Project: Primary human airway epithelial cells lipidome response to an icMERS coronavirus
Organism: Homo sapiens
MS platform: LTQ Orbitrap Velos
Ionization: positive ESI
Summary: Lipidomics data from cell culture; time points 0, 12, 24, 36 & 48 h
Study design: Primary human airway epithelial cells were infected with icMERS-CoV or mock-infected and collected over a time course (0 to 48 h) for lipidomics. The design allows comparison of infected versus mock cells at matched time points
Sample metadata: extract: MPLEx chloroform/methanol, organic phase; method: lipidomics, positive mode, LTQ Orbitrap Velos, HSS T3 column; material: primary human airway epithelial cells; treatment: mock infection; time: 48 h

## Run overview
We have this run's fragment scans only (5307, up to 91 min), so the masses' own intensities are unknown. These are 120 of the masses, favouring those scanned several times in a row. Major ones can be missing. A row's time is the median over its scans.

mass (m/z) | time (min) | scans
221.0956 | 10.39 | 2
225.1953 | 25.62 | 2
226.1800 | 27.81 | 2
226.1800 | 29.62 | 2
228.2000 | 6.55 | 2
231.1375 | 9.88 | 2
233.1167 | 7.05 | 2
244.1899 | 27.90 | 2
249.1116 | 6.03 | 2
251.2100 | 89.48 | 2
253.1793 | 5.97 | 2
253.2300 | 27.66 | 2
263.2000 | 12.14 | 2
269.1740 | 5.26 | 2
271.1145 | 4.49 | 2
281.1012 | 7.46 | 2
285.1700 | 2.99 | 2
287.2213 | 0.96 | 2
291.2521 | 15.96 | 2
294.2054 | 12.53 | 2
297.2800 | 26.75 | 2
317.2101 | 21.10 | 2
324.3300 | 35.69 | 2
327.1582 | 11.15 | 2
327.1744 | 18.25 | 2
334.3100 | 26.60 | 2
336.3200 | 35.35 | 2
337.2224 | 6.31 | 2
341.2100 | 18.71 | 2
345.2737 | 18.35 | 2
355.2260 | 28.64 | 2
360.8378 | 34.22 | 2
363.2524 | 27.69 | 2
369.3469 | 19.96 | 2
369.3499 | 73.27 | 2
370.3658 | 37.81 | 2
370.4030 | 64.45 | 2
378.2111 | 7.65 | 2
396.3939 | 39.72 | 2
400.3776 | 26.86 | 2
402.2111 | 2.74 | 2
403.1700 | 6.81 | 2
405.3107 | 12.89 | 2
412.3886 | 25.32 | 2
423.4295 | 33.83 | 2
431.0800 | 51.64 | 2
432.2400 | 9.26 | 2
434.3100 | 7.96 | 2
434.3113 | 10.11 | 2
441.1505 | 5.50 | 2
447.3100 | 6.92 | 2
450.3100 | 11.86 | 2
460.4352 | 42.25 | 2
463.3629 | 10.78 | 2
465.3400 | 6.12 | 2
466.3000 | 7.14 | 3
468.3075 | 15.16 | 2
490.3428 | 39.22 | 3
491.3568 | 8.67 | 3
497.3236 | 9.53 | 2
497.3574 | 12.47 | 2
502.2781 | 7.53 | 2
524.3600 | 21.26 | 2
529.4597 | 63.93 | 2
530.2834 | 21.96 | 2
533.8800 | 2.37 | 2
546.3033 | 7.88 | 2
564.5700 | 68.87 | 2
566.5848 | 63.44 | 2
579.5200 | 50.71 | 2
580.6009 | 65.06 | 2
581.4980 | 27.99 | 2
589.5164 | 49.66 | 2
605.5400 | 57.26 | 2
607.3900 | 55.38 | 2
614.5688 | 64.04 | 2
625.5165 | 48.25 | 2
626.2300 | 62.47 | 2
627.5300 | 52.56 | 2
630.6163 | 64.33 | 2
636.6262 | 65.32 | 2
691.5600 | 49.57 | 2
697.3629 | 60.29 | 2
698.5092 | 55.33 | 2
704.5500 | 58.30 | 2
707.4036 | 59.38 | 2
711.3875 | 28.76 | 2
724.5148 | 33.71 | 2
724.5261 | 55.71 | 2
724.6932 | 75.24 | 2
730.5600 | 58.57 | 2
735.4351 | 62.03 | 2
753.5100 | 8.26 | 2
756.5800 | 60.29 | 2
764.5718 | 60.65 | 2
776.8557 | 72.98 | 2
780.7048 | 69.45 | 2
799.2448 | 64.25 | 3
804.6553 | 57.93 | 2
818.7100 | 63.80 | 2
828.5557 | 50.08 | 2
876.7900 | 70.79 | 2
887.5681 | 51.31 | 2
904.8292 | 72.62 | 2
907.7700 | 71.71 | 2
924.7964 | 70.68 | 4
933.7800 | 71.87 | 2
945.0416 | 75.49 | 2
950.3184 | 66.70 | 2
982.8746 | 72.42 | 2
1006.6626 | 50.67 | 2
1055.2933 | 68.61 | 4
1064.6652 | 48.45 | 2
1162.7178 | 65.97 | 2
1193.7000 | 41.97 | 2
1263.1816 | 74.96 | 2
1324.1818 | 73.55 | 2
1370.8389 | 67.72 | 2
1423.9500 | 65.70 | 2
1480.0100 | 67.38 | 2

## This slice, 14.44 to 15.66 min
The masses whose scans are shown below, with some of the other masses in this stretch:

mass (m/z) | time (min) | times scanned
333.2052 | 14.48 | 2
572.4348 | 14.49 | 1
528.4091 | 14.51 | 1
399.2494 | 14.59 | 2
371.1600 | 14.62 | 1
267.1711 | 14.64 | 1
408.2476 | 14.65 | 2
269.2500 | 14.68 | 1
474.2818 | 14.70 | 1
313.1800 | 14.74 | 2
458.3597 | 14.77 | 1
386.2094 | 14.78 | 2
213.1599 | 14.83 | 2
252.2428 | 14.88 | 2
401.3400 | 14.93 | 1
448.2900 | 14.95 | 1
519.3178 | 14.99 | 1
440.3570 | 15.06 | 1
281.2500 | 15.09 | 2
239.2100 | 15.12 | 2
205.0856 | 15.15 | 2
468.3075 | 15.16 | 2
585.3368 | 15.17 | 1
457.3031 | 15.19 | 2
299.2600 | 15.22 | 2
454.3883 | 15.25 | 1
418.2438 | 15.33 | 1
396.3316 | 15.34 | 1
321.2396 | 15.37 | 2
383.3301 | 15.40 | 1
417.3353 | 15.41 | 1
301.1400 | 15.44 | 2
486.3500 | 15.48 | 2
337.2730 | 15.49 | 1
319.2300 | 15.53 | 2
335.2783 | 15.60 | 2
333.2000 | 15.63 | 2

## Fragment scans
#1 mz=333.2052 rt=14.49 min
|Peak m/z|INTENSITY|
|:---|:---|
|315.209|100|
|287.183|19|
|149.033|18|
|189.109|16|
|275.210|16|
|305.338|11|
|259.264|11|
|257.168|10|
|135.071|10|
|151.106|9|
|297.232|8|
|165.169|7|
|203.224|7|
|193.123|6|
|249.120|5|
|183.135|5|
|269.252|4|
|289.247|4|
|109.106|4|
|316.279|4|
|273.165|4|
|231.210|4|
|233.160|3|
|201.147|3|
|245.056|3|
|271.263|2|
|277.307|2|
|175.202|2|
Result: The ion is C20H29O4+. This scan alone may not settle the call. Some main peaks are unassigned, so the spectrum may be mixed.

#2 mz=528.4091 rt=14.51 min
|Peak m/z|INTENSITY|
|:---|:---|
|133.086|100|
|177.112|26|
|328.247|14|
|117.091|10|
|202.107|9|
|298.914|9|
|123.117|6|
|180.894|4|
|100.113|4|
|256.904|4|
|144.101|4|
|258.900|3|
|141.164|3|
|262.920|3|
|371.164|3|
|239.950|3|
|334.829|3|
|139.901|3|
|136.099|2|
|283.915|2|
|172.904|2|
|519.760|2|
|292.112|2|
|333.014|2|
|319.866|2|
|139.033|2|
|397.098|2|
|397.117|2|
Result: Likely formula C26H54O9 ([M+NH4]+, ion C26H58NO9+). Likely class: Organooxygen compounds.
Ranked candidates for C26H54O9 [M+NH4]+: CCCCCCCCCCOCCOCCOCCOCCOCCOCCOCCOCCO, p=39%; CC(C)CCCCCCCOCCOCCOCCOCCOCCOCCOCCOCCO, p=4%; CCCCCOCCOCCOCCOCCOCCOCCOCCOCCOCCCCC, p=3%; something else, p=54%
Peaks: m/z 202.107 C9H16NO4+; m/z 177.112 C8H17O4+; m/z 133.086 C6H13O3+; m/z 123.117 C9H15+; m/z 117.091 C6H13O2+

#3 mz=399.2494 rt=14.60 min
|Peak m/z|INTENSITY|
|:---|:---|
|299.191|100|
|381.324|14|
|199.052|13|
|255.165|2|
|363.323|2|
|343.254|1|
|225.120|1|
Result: The ion is C18H40O7P+. This scan alone may not settle the call. Some main peaks are unassigned, so the spectrum may be mixed.

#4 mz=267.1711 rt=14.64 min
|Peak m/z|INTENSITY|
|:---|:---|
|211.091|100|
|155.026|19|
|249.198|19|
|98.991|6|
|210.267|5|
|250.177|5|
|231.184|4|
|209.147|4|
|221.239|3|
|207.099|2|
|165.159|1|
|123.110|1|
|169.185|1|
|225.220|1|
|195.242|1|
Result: The ion is C12H28O4P+. This scan alone may not settle the call. Some main peaks are unassigned, so the spectrum may be mixed.

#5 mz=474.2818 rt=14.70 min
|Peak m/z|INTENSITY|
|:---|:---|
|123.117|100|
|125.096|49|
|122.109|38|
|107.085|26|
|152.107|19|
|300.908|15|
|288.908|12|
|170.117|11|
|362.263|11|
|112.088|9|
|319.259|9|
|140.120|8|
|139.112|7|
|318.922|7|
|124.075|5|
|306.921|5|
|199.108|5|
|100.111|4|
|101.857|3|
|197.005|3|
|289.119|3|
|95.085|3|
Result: Low-mass fragments fit 170.117 C9H16NO2+, 152.107 C9H14NO+, 139.112 C9H15O+, 125.096 C8H13O+, 123.117 C9H15+, 107.085 C8H11+.

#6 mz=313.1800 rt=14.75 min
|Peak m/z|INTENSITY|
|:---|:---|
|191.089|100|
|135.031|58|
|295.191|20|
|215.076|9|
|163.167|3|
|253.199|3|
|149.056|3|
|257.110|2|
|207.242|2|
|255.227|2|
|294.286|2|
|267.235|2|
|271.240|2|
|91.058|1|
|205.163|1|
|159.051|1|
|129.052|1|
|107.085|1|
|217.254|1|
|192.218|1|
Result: The ion is C20H25O3+. This scan alone may not settle the call. Some main peaks are unassigned, so the spectrum may be mixed.

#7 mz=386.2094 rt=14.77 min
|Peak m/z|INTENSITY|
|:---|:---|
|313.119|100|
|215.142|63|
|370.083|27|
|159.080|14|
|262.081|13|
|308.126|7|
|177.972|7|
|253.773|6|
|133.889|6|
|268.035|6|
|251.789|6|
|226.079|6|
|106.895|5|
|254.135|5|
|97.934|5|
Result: Tentative formulas, best first: C18H32N3O4S+, score 0.10.

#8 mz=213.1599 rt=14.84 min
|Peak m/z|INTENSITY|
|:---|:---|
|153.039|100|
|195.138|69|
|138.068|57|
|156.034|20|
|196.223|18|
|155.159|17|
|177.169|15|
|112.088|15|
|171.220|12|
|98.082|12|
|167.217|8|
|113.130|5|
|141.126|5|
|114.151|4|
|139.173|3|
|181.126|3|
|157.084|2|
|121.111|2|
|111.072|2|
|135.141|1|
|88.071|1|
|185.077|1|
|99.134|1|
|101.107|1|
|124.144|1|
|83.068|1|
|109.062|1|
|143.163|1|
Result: The ion is C11H21N2O2+. This scan alone may not settle the call. Some main peaks are unassigned, so the spectrum may be mixed.

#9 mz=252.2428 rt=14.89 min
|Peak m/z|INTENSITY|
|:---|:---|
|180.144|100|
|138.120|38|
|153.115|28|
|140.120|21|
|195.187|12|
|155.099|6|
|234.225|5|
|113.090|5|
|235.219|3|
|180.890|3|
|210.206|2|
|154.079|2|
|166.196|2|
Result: The ion is C15H30N3+. This scan alone may not settle the call. Some main peaks are unassigned, so the spectrum may be mixed.

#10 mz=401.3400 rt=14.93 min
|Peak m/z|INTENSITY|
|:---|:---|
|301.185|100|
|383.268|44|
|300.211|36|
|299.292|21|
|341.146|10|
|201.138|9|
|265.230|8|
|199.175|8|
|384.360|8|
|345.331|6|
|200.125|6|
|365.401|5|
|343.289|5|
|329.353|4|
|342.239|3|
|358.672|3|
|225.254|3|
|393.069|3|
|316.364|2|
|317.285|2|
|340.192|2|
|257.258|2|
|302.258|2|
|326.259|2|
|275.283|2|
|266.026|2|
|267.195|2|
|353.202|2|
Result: The ion is C27H45O2+. This scan alone may not settle the call. Some main peaks are unassigned, so the spectrum may be mixed.

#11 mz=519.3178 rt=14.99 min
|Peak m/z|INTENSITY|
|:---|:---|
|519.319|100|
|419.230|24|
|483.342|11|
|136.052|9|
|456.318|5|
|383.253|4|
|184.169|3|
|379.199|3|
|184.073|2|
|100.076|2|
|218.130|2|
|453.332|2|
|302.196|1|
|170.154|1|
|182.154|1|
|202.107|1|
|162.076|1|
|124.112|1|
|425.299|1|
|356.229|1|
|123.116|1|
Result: Losses from the precursor: HCl to 483.342. Low-mass fragments fit 100.076 C5H10NO+.

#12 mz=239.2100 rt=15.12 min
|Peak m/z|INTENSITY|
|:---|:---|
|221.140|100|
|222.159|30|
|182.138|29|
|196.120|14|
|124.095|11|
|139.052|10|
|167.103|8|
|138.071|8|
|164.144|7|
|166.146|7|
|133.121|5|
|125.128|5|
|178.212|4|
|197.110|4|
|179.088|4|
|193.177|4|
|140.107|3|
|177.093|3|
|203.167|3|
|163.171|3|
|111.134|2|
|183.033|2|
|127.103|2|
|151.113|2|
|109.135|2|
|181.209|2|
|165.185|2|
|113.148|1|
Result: The ion is C14H27N2O+. This scan alone may not settle the call. Some main peaks are unassigned, so the spectrum may be mixed.

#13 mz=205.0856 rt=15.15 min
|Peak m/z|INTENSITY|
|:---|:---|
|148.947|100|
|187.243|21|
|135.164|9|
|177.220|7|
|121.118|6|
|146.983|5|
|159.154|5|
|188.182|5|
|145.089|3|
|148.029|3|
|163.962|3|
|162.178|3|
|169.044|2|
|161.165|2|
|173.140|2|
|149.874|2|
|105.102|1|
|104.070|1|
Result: Ion formula probably C12H13O3+. This scan alone may not settle the call. Some main peaks are unassigned, so the spectrum may be mixed.

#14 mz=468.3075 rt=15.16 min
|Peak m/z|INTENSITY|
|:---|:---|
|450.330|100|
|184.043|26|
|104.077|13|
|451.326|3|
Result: The ion is C22H47NO7P+. This scan alone may not settle the call. Some main peaks are unassigned, so the spectrum may be mixed.

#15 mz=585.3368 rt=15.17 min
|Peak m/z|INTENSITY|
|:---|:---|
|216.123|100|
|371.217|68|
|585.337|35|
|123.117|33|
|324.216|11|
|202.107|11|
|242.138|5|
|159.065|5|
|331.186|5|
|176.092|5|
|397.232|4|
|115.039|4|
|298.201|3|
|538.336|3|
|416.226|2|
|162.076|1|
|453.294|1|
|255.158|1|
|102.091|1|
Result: Tentative formulas, best first: C29H49N2O10+, score 0.29. Low-mass fragments fit 123.117 C9H15+.

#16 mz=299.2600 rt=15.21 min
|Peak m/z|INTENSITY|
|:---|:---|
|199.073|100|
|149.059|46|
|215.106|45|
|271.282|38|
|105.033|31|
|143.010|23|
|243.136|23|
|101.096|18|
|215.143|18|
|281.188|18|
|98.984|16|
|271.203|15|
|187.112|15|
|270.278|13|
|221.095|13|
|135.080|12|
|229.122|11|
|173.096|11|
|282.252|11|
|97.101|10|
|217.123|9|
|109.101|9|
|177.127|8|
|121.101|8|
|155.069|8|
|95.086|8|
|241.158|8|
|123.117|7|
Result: Low-mass fragments fit 123.117 C9H15+, 97.101 C7H13+, 95.086 C7H11+.

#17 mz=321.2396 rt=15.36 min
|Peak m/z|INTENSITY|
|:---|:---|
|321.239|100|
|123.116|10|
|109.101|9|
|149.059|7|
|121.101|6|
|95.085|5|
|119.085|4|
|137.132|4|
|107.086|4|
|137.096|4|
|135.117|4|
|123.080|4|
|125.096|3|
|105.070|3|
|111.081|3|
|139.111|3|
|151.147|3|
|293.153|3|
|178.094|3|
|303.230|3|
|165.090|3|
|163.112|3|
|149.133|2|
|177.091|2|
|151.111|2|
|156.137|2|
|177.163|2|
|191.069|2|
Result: Losses from the precursor: H2O to 303.230. Low-mass fragments fit 151.147 C11H19+, 139.111 C9H15O+, 137.132 C10H17+, 125.096 C8H13O+, 123.116 C9H15+, 121.101 C9H13+, 119.085 C9H11+, 111.081 C7H11O+, 109.101 C8H13+, 107.086 C8H11+, 105.070 C8H9+, 95.085 C7H11+.

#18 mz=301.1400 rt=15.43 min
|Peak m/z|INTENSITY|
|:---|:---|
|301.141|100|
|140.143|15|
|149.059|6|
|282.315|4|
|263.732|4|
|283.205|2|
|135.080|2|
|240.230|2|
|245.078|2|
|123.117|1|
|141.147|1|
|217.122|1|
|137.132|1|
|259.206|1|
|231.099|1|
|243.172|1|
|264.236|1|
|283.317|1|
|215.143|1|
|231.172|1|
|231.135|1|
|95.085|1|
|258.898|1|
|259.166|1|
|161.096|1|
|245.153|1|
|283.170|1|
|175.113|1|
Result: Ion formula probably C16H22NaO4+. The call may need more than this one scan.

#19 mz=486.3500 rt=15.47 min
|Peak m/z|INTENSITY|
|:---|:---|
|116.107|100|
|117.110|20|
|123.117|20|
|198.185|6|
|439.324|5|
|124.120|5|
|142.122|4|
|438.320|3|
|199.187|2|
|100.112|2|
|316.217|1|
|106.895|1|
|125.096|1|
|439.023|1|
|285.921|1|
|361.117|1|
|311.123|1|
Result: Low-mass fragments fit 123.117 C9H15+, 116.107 C6H14NO+.

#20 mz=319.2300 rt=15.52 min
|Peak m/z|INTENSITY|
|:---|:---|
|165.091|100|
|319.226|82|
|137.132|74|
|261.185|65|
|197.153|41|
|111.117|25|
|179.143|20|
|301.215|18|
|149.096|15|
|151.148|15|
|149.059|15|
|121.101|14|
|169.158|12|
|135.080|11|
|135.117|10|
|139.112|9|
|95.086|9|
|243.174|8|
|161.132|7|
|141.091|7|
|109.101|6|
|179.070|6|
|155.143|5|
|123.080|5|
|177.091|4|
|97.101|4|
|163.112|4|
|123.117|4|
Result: Low-mass fragments fit 155.143 C10H19O+, 111.117 C8H15+, 109.101 C8H13+, 95.086 C7H11+.

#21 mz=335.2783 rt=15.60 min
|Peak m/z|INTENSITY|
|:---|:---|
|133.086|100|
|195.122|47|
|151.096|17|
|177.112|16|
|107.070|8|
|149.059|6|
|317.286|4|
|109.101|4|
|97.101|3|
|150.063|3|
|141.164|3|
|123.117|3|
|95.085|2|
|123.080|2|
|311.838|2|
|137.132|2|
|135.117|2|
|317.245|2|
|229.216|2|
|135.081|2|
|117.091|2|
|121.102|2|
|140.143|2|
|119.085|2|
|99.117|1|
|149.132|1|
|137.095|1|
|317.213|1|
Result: Likely formula C18H38O5 ([M+H]+, ion C18H39O5+). Likely class: Organooxygen compounds.
Ranked candidates for C18H38O5 [M+H]+: 2-[2-[2-(2-decoxyethoxy)ethoxy]ethoxy]ethanol, CCCCCCCCCCOCCOCCOCCOCCO, p=43%; something else, p=57%
Peaks: m/z 195.122 C8H19O5+; m/z 151.096 C6H15O4+; m/z 109.101 C8H13+; m/z 107.070 C4H11O3+

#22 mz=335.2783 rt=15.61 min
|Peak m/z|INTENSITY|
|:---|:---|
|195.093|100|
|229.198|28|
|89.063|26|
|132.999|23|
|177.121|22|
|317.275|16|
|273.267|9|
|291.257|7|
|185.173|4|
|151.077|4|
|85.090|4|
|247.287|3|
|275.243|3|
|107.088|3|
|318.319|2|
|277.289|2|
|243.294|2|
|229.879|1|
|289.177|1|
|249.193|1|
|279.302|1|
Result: The ion is C18H39O5+. This scan alone may not settle the call. Some main peaks are unassigned, so the spectrum may be mixed.

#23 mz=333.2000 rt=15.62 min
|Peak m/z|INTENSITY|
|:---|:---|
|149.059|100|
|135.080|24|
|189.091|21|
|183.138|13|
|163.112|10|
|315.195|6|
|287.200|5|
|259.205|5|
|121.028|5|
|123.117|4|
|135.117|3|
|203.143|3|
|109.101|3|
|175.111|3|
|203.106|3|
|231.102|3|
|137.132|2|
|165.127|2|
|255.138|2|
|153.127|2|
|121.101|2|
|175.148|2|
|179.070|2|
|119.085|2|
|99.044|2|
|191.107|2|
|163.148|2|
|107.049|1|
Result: Tentative formulas, best first: C15H29N2O6+, score 0.20. Low-mass fragments fit 163.112 C11H15O+, 135.080 C9H11O+.

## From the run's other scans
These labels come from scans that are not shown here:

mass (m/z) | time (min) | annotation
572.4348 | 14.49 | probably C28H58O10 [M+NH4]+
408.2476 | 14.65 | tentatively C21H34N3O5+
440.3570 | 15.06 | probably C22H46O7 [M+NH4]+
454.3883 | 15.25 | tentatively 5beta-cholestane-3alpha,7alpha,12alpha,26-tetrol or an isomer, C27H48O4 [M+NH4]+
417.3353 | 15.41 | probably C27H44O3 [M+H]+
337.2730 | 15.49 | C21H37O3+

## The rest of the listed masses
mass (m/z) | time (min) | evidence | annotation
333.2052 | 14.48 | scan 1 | probably C20H29O4+ (the spectrum may be mixed)
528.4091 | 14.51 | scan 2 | probably C26H54O9 [M+NH4]+
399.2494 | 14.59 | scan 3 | probably C18H40O7P+ (the spectrum may be mixed)
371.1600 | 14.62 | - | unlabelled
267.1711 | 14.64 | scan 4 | probably C12H28O4P+ (the spectrum may be mixed)
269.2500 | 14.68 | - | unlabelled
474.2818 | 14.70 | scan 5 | unlabelled
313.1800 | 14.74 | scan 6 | probably C20H25O3+ (the spectrum may be mixed)
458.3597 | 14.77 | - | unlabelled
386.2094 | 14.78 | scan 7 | unlabelled
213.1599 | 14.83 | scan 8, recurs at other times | probably C11H21N2O2+ (the spectrum may be mixed) (perhaps background, or a peak's tail)
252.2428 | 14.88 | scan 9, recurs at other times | probably C15H30N3+ (the spectrum may be mixed) (perhaps background, or a peak's tail)
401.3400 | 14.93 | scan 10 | probably C27H45O2+ (the spectrum may be mixed)
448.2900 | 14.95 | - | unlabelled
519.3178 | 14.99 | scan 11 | unlabelled
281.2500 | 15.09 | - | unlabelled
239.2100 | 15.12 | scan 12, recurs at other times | probably C14H27N2O+ (the spectrum may be mixed) (perhaps background, or a peak's tail)
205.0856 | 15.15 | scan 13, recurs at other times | tentatively C12H13O3+ (the spectrum may be mixed) (perhaps background, or a peak's tail)
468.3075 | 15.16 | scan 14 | probably C22H47NO7P+ (the spectrum may be mixed)
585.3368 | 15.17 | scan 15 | unlabelled
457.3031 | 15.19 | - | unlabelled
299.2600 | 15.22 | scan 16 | unlabelled
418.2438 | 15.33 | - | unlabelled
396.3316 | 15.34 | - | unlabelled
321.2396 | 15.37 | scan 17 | unlabelled
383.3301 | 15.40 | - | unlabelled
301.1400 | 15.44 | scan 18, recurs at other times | tentatively C16H22NaO4+ (perhaps background, or a peak's tail)
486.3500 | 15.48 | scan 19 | unlabelled
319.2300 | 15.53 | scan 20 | unlabelled
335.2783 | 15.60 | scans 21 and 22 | probably C18H38O5 [M+H]+
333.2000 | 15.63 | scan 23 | unlabelled